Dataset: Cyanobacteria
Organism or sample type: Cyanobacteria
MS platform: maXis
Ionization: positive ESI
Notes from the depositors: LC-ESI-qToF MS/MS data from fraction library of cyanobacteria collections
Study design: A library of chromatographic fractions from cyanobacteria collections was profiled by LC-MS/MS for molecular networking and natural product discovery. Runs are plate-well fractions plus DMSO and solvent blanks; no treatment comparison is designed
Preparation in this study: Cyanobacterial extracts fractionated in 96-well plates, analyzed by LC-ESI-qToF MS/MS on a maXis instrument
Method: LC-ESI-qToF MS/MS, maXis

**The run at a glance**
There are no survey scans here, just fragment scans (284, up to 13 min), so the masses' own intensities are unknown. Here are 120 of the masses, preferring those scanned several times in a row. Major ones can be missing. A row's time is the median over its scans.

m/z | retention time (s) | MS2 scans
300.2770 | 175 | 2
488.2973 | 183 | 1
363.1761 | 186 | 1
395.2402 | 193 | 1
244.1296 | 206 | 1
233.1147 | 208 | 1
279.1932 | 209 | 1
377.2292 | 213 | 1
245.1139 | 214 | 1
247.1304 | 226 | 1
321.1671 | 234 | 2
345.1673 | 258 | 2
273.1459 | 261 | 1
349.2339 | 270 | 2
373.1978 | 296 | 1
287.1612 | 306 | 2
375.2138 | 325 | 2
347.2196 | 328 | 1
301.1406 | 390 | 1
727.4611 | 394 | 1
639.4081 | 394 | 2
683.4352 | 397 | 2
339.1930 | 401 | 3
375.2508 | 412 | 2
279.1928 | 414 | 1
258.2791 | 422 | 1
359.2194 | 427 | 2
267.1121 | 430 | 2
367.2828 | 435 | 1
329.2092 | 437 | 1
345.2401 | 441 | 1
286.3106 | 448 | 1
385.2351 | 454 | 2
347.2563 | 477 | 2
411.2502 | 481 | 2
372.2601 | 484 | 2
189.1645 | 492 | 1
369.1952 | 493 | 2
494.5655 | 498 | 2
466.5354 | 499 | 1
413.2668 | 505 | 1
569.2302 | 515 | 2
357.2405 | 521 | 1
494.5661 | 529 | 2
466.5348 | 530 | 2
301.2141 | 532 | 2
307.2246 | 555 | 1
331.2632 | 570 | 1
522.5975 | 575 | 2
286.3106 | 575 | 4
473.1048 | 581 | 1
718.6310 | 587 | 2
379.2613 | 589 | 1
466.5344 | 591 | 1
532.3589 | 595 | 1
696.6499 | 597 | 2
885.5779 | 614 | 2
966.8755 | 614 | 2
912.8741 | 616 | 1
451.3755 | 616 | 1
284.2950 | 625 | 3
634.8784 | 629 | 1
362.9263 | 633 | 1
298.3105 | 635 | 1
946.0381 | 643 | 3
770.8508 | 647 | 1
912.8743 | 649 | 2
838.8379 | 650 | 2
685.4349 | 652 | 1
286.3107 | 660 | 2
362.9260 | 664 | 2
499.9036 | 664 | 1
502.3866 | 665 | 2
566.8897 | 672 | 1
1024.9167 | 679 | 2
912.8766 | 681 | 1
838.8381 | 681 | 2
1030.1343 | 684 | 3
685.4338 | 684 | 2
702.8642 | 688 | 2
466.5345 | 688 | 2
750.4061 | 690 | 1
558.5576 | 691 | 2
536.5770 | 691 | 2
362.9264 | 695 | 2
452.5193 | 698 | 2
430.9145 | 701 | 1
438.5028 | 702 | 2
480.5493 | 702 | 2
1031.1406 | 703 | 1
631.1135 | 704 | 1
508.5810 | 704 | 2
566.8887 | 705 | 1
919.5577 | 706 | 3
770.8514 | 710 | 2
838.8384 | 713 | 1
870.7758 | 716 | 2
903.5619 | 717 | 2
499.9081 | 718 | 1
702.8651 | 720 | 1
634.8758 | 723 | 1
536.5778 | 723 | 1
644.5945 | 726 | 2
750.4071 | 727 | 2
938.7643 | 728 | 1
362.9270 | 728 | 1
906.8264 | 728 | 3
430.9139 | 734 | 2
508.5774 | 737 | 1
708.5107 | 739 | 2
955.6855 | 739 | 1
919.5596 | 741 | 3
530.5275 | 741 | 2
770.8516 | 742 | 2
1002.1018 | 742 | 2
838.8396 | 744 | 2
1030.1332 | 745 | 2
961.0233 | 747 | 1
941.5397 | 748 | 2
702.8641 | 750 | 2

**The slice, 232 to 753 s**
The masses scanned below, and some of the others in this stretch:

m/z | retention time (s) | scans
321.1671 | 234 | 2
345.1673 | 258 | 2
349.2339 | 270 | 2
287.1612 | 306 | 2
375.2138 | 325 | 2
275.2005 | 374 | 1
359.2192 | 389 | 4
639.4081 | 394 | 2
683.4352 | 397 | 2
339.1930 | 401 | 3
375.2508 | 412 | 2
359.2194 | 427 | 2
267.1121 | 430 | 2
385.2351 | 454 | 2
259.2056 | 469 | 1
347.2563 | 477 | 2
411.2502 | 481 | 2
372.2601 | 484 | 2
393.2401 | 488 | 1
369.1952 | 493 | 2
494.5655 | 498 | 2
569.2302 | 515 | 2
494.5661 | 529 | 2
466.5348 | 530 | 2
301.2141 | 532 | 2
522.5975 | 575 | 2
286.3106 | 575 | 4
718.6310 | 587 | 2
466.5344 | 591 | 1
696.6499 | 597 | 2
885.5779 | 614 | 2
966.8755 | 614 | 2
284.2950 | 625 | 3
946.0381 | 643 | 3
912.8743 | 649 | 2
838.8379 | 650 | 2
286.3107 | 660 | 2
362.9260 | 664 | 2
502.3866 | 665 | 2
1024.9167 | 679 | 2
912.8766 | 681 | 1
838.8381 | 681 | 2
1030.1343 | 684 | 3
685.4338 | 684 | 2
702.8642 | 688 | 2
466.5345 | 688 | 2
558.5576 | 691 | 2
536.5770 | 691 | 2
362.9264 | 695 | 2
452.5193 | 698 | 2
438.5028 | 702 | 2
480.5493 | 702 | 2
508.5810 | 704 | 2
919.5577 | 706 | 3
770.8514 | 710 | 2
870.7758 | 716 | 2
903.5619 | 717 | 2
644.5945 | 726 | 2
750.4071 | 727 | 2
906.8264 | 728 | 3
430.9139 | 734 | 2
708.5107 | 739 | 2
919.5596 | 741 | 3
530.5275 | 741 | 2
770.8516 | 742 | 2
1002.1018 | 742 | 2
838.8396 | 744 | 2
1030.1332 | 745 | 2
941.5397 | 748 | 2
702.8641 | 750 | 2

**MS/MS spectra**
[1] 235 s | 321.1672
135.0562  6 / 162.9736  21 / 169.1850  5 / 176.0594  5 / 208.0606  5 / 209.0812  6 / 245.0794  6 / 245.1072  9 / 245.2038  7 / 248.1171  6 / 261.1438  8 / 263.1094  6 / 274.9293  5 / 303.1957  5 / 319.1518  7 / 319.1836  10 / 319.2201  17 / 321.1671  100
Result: Best ion formula, uncertain: C16H26NaO5+. This spectrum alone may not be enough to confirm it.

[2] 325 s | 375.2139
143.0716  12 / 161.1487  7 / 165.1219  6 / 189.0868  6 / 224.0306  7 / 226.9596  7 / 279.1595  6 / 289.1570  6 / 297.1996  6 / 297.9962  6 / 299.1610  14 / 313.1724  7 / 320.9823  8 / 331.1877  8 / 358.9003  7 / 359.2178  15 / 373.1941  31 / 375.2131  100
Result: Best ion formula, uncertain: C20H32NaO5+.

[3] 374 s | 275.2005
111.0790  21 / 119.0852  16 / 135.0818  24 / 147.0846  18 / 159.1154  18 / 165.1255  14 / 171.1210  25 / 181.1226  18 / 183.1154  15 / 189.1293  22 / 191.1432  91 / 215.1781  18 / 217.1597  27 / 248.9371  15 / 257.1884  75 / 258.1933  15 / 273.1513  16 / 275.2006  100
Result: Composition C18H27O2+; not identified further.
Peaks:
  111.0790 C7H11O+
  119.0852 C9H11+
  135.0818 C9H11O+
  159.1154 C12H15+
  165.1255 C11H17O+
  181.1226 C11H17O2+ (C7H10 lost)
  189.1293 C13H17O+ (C5H10O lost)
  191.1432 C13H19O+ (C5H8O lost)
  215.1781 C16H23+ (C2H4O2 lost)
  217.1597 C15H21O+ (C3H6O lost)
  257.1884 C18H25O+ (H2O lost)
  275.2006 C18H27O2+ (precursor)

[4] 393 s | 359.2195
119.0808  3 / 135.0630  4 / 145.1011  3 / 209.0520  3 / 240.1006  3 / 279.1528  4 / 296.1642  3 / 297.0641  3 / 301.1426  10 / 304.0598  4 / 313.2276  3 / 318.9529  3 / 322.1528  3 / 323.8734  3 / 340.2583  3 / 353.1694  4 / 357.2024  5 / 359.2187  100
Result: Composition C20H32NaO4+; not identified further. This scan alone may not settle the call.

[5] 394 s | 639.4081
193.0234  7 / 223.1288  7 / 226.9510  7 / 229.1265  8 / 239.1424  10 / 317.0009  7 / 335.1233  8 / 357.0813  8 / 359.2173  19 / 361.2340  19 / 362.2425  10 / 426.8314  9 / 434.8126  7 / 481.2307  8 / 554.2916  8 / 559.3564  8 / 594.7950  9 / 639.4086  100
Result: Best ion formula, uncertain: C33H60NaO10+. Another ion of the same compound would help confirm this.

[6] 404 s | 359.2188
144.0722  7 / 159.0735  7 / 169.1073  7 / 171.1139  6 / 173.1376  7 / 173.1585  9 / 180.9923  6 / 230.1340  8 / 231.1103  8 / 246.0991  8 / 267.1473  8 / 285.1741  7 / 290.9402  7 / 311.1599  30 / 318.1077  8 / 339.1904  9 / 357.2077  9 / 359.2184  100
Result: Best ion formula, uncertain: C20H32NaO4+. This scan alone may not settle the call.

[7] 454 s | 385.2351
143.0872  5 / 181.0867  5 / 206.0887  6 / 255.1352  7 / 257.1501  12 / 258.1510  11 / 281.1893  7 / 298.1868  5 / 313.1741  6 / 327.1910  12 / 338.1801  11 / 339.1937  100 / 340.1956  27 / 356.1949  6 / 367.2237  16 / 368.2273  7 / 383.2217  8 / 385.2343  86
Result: Ion C22H34NaO4+, likely [M+Na]+ of C22H34O4; structure open.
Peaks:
  143.0872 C11H11+
  181.0867 C10H13O3+
  255.1352 C15H20NaO2+
  257.1501 C15H22NaO2+
  313.1741 C18H26NaO3+ (C4H8O lost)
  327.1910 C19H28NaO3+ (C3H6O lost)
  339.1937 C20H28NaO3+ (C2H6O lost)
  367.2237 C22H32NaO3+ (H2O lost)
  385.2343 C22H34NaO4+ (precursor)

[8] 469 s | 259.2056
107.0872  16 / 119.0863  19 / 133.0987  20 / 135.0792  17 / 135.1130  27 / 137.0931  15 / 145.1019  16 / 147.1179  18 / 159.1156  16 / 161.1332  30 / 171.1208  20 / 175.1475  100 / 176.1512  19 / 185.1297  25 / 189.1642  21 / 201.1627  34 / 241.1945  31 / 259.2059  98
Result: Composition C18H27O+; not identified further.
Peaks:
  107.0872 C8H11+
  119.0863 C9H11+
  135.0792 C9H11O+
  145.1019 C11H13+
  147.1179 C11H15+
  159.1156 C12H15+
  161.1332 C12H17+ (C6H10O lost)
  175.1475 C13H19+ (C5H8O lost)
  189.1642 C14H21+ (C4H6O lost)
  201.1627 C15H21+ (C3H6O lost)
  241.1945 C18H25+ (H2O lost)
  259.2059 C18H27O+ (precursor)

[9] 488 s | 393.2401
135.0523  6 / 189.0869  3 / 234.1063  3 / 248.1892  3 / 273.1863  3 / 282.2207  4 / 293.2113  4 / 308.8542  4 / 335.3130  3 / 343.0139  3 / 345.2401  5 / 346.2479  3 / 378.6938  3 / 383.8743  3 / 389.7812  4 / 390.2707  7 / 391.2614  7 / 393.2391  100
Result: Best ion formula, uncertain: C24H34NaO3+. Another ion of the same compound would help confirm this.

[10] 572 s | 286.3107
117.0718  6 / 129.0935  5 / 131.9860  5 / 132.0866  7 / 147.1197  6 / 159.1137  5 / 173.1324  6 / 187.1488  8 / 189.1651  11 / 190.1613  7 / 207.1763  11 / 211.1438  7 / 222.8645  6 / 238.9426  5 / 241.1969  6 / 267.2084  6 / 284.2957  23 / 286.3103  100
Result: Composition C18H40NO+; not identified further. This scan alone may not settle the call.

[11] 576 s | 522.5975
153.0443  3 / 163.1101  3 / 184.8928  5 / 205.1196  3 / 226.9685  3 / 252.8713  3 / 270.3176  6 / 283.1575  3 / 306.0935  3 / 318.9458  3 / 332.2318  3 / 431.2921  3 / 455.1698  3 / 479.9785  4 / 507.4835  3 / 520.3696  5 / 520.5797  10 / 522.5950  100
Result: Best ion formula, uncertain: C36H76N+.

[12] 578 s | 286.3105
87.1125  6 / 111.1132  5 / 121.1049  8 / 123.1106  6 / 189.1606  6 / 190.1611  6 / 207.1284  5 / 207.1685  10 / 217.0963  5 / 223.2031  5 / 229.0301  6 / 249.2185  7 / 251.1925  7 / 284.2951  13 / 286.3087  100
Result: Composition C18H40NO+; not identified further. This scan alone may not settle the call.

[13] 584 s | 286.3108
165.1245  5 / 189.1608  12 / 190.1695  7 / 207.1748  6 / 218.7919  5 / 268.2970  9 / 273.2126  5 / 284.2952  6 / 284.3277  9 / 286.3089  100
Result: Best ion formula, uncertain: C18H40NO+.

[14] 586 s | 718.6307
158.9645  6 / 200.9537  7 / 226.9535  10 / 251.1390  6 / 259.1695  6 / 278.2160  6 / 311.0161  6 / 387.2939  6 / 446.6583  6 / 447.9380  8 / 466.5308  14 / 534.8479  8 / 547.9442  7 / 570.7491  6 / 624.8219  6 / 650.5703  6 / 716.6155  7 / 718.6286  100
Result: Best ion formula, uncertain: C43H85NNaO5+. Another ion of the same compound would help confirm this.

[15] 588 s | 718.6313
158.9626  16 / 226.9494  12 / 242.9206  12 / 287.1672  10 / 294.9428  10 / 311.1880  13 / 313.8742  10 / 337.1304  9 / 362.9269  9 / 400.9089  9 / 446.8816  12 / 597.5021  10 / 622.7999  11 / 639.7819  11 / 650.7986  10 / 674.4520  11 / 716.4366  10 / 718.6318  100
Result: Best ion formula, uncertain: C43H85NNaO5+. Another ion of the same compound would help confirm this. Some main peaks are unassigned, so the spectrum may be mixed.

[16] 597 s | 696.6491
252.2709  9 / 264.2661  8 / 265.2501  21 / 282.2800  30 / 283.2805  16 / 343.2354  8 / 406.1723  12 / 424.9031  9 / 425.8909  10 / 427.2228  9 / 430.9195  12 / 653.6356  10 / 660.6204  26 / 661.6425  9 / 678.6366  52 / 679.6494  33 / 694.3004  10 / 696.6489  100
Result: Probably Cer 43:1;O4, C43H85NO5, as [M+H]+.

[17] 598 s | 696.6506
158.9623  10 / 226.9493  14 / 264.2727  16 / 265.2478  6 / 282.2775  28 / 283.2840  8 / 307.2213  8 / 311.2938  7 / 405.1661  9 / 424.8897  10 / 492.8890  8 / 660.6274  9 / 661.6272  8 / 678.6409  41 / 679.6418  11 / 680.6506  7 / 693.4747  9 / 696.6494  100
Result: Ion C43H86NO5+, likely [M+H]+ of C43H85NO5; structure open.

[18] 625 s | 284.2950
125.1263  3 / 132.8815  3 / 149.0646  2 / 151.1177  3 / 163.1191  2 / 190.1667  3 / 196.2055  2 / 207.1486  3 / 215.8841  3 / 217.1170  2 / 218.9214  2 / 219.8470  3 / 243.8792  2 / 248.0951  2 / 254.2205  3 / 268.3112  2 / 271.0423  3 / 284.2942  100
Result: Best ion formula, uncertain: C18H38NO+.

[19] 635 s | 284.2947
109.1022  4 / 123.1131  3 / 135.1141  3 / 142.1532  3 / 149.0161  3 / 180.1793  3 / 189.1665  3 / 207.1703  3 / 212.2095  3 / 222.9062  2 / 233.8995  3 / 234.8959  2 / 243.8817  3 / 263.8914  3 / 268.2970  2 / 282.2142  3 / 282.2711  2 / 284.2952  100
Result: Composition C18H38NO+; not identified further.

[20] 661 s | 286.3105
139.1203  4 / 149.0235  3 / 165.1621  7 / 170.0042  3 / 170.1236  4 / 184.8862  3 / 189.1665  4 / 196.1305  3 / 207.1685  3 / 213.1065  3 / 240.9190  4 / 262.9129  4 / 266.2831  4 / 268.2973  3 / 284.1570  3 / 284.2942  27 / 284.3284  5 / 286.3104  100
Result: Best ion formula, uncertain: C18H40NO+.

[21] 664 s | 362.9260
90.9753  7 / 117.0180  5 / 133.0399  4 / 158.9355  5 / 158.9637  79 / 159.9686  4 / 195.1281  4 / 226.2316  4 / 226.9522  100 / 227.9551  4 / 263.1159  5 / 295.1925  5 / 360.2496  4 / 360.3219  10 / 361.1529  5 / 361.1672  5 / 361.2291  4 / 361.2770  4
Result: Likely salt cluster ion.

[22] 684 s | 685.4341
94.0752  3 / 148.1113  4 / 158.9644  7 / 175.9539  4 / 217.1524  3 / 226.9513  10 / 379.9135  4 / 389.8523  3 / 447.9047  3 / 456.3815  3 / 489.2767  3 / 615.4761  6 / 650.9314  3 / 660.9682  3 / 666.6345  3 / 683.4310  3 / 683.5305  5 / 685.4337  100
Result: Best ion formula, uncertain: C42H63NaO4P+. Another ion of the same compound would help confirm this.

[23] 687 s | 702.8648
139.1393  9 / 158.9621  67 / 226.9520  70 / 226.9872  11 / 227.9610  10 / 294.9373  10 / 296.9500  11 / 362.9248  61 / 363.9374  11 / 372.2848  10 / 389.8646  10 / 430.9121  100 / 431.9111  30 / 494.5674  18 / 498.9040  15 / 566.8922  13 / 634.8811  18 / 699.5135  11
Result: Likely salt cluster ion.

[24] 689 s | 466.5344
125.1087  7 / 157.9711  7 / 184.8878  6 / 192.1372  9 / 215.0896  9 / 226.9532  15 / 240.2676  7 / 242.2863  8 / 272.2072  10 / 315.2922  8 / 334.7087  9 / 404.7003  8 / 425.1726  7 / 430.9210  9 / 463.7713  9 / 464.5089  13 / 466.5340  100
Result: Best ion formula, uncertain: C32H68N+. This scan alone may not settle the call.

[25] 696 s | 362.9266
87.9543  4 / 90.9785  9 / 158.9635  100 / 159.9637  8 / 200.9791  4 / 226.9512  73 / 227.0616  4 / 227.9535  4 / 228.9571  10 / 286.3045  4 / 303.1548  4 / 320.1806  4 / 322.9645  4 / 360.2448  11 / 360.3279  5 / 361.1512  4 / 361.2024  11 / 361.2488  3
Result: Likely salt cluster ion.

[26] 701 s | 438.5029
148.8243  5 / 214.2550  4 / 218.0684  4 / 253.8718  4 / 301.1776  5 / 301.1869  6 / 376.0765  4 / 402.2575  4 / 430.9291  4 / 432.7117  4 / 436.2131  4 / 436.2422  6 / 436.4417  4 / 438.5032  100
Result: Best ion formula, uncertain: C30H64N+. This scan alone may not settle the call.

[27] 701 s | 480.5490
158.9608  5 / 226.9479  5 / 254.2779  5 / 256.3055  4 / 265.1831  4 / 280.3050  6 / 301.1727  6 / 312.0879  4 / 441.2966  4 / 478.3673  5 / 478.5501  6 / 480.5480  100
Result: Best ion formula, uncertain: C33H70N+. This scan alone may not settle the call.

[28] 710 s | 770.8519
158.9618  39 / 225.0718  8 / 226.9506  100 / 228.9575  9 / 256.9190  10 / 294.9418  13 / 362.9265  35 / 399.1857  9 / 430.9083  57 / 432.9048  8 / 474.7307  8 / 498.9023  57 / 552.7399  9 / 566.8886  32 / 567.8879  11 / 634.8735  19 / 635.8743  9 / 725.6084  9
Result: Likely salt cluster ion.

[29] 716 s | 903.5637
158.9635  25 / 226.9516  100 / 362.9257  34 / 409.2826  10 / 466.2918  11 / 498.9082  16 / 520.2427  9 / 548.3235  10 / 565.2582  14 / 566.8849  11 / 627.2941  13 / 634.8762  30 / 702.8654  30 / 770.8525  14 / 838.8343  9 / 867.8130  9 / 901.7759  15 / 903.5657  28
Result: Best ion formula, uncertain: C55H75N4O7+. This scan alone may not settle the call. Some main peaks are unassigned, so the spectrum may be mixed.

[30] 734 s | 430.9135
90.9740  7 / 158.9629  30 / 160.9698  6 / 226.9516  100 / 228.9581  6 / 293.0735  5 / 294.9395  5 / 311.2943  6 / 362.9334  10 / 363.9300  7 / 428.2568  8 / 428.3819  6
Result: Likely salt cluster ion.

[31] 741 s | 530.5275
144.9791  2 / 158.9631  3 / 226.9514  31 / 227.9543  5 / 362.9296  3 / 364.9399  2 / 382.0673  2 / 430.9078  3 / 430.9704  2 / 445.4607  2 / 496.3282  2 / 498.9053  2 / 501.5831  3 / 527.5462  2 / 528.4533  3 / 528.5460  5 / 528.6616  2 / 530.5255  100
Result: Best ion formula, uncertain: C34H69NNaO+. Another ion of the same compound would help confirm this.

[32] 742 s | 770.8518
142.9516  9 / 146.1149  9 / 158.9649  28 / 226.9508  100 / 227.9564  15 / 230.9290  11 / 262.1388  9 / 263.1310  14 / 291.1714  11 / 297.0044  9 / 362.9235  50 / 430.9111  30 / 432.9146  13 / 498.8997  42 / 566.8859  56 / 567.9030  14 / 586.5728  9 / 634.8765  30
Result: Likely salt cluster ion. This scan alone may not settle the call.

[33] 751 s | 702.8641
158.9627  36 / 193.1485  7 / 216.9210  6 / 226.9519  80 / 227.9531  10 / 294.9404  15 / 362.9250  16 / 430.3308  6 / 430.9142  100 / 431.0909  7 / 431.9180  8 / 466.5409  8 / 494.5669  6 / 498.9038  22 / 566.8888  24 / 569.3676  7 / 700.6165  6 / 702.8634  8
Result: Likely salt cluster ion.

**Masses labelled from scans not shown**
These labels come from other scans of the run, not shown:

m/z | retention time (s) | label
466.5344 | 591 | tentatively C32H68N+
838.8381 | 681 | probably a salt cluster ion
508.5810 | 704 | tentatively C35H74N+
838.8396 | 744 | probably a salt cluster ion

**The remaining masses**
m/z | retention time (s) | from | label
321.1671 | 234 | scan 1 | tentatively C16H26NaO5+
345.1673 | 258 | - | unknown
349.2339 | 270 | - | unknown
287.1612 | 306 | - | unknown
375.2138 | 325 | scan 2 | tentatively C20H32NaO5+
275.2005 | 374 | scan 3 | C18H27O2+
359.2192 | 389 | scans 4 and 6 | probably C20H32NaO4+
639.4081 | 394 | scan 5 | tentatively C33H60NaO10+
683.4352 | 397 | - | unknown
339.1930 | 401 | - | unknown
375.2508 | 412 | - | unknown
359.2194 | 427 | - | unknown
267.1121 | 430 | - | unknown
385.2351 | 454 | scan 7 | probably C22H34O4 [M+Na]+
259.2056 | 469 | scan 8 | C18H27O+
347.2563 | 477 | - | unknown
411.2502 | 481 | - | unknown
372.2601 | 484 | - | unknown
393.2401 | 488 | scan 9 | tentatively C24H34NaO3+
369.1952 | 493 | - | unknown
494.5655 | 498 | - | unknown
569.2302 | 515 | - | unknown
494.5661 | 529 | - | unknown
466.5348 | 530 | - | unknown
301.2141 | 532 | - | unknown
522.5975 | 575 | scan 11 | tentatively C36H76N+
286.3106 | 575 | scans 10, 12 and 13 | probably C18H40NO+
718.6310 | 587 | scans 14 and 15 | tentatively C43H85NNaO5+
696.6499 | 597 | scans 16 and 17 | likely Cer 43:1;O4, C43H85NO5 [M+H]+
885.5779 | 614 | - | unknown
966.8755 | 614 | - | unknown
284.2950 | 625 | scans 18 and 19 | tentatively C18H38NO+
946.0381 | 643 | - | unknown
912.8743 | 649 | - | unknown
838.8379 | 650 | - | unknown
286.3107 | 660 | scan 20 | tentatively C18H40NO+
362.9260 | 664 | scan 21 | probably a salt cluster ion
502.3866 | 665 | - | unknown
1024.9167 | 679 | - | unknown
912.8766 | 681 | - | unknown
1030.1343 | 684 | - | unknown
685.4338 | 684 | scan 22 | tentatively C42H63NaO4P+
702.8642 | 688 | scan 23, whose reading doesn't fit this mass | unknown
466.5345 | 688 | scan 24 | tentatively C32H68N+
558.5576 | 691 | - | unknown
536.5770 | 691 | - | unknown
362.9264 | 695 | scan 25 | probably a salt cluster ion
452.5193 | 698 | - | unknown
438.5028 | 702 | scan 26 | tentatively C30H64N+
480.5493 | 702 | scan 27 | tentatively C33H70N+
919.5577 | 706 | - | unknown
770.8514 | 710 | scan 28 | probably a salt cluster ion
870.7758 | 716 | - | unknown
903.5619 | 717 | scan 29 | tentatively C55H75N4O7+ (the spectrum may be mixed)
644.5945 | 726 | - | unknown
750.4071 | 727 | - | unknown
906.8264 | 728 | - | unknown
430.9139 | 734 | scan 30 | probably a salt cluster ion
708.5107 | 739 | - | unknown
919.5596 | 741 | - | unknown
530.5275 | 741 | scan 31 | tentatively C34H69NNaO+
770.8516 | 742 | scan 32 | probably a salt cluster ion
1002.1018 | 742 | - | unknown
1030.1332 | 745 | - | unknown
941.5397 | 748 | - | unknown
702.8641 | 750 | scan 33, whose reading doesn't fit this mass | unknown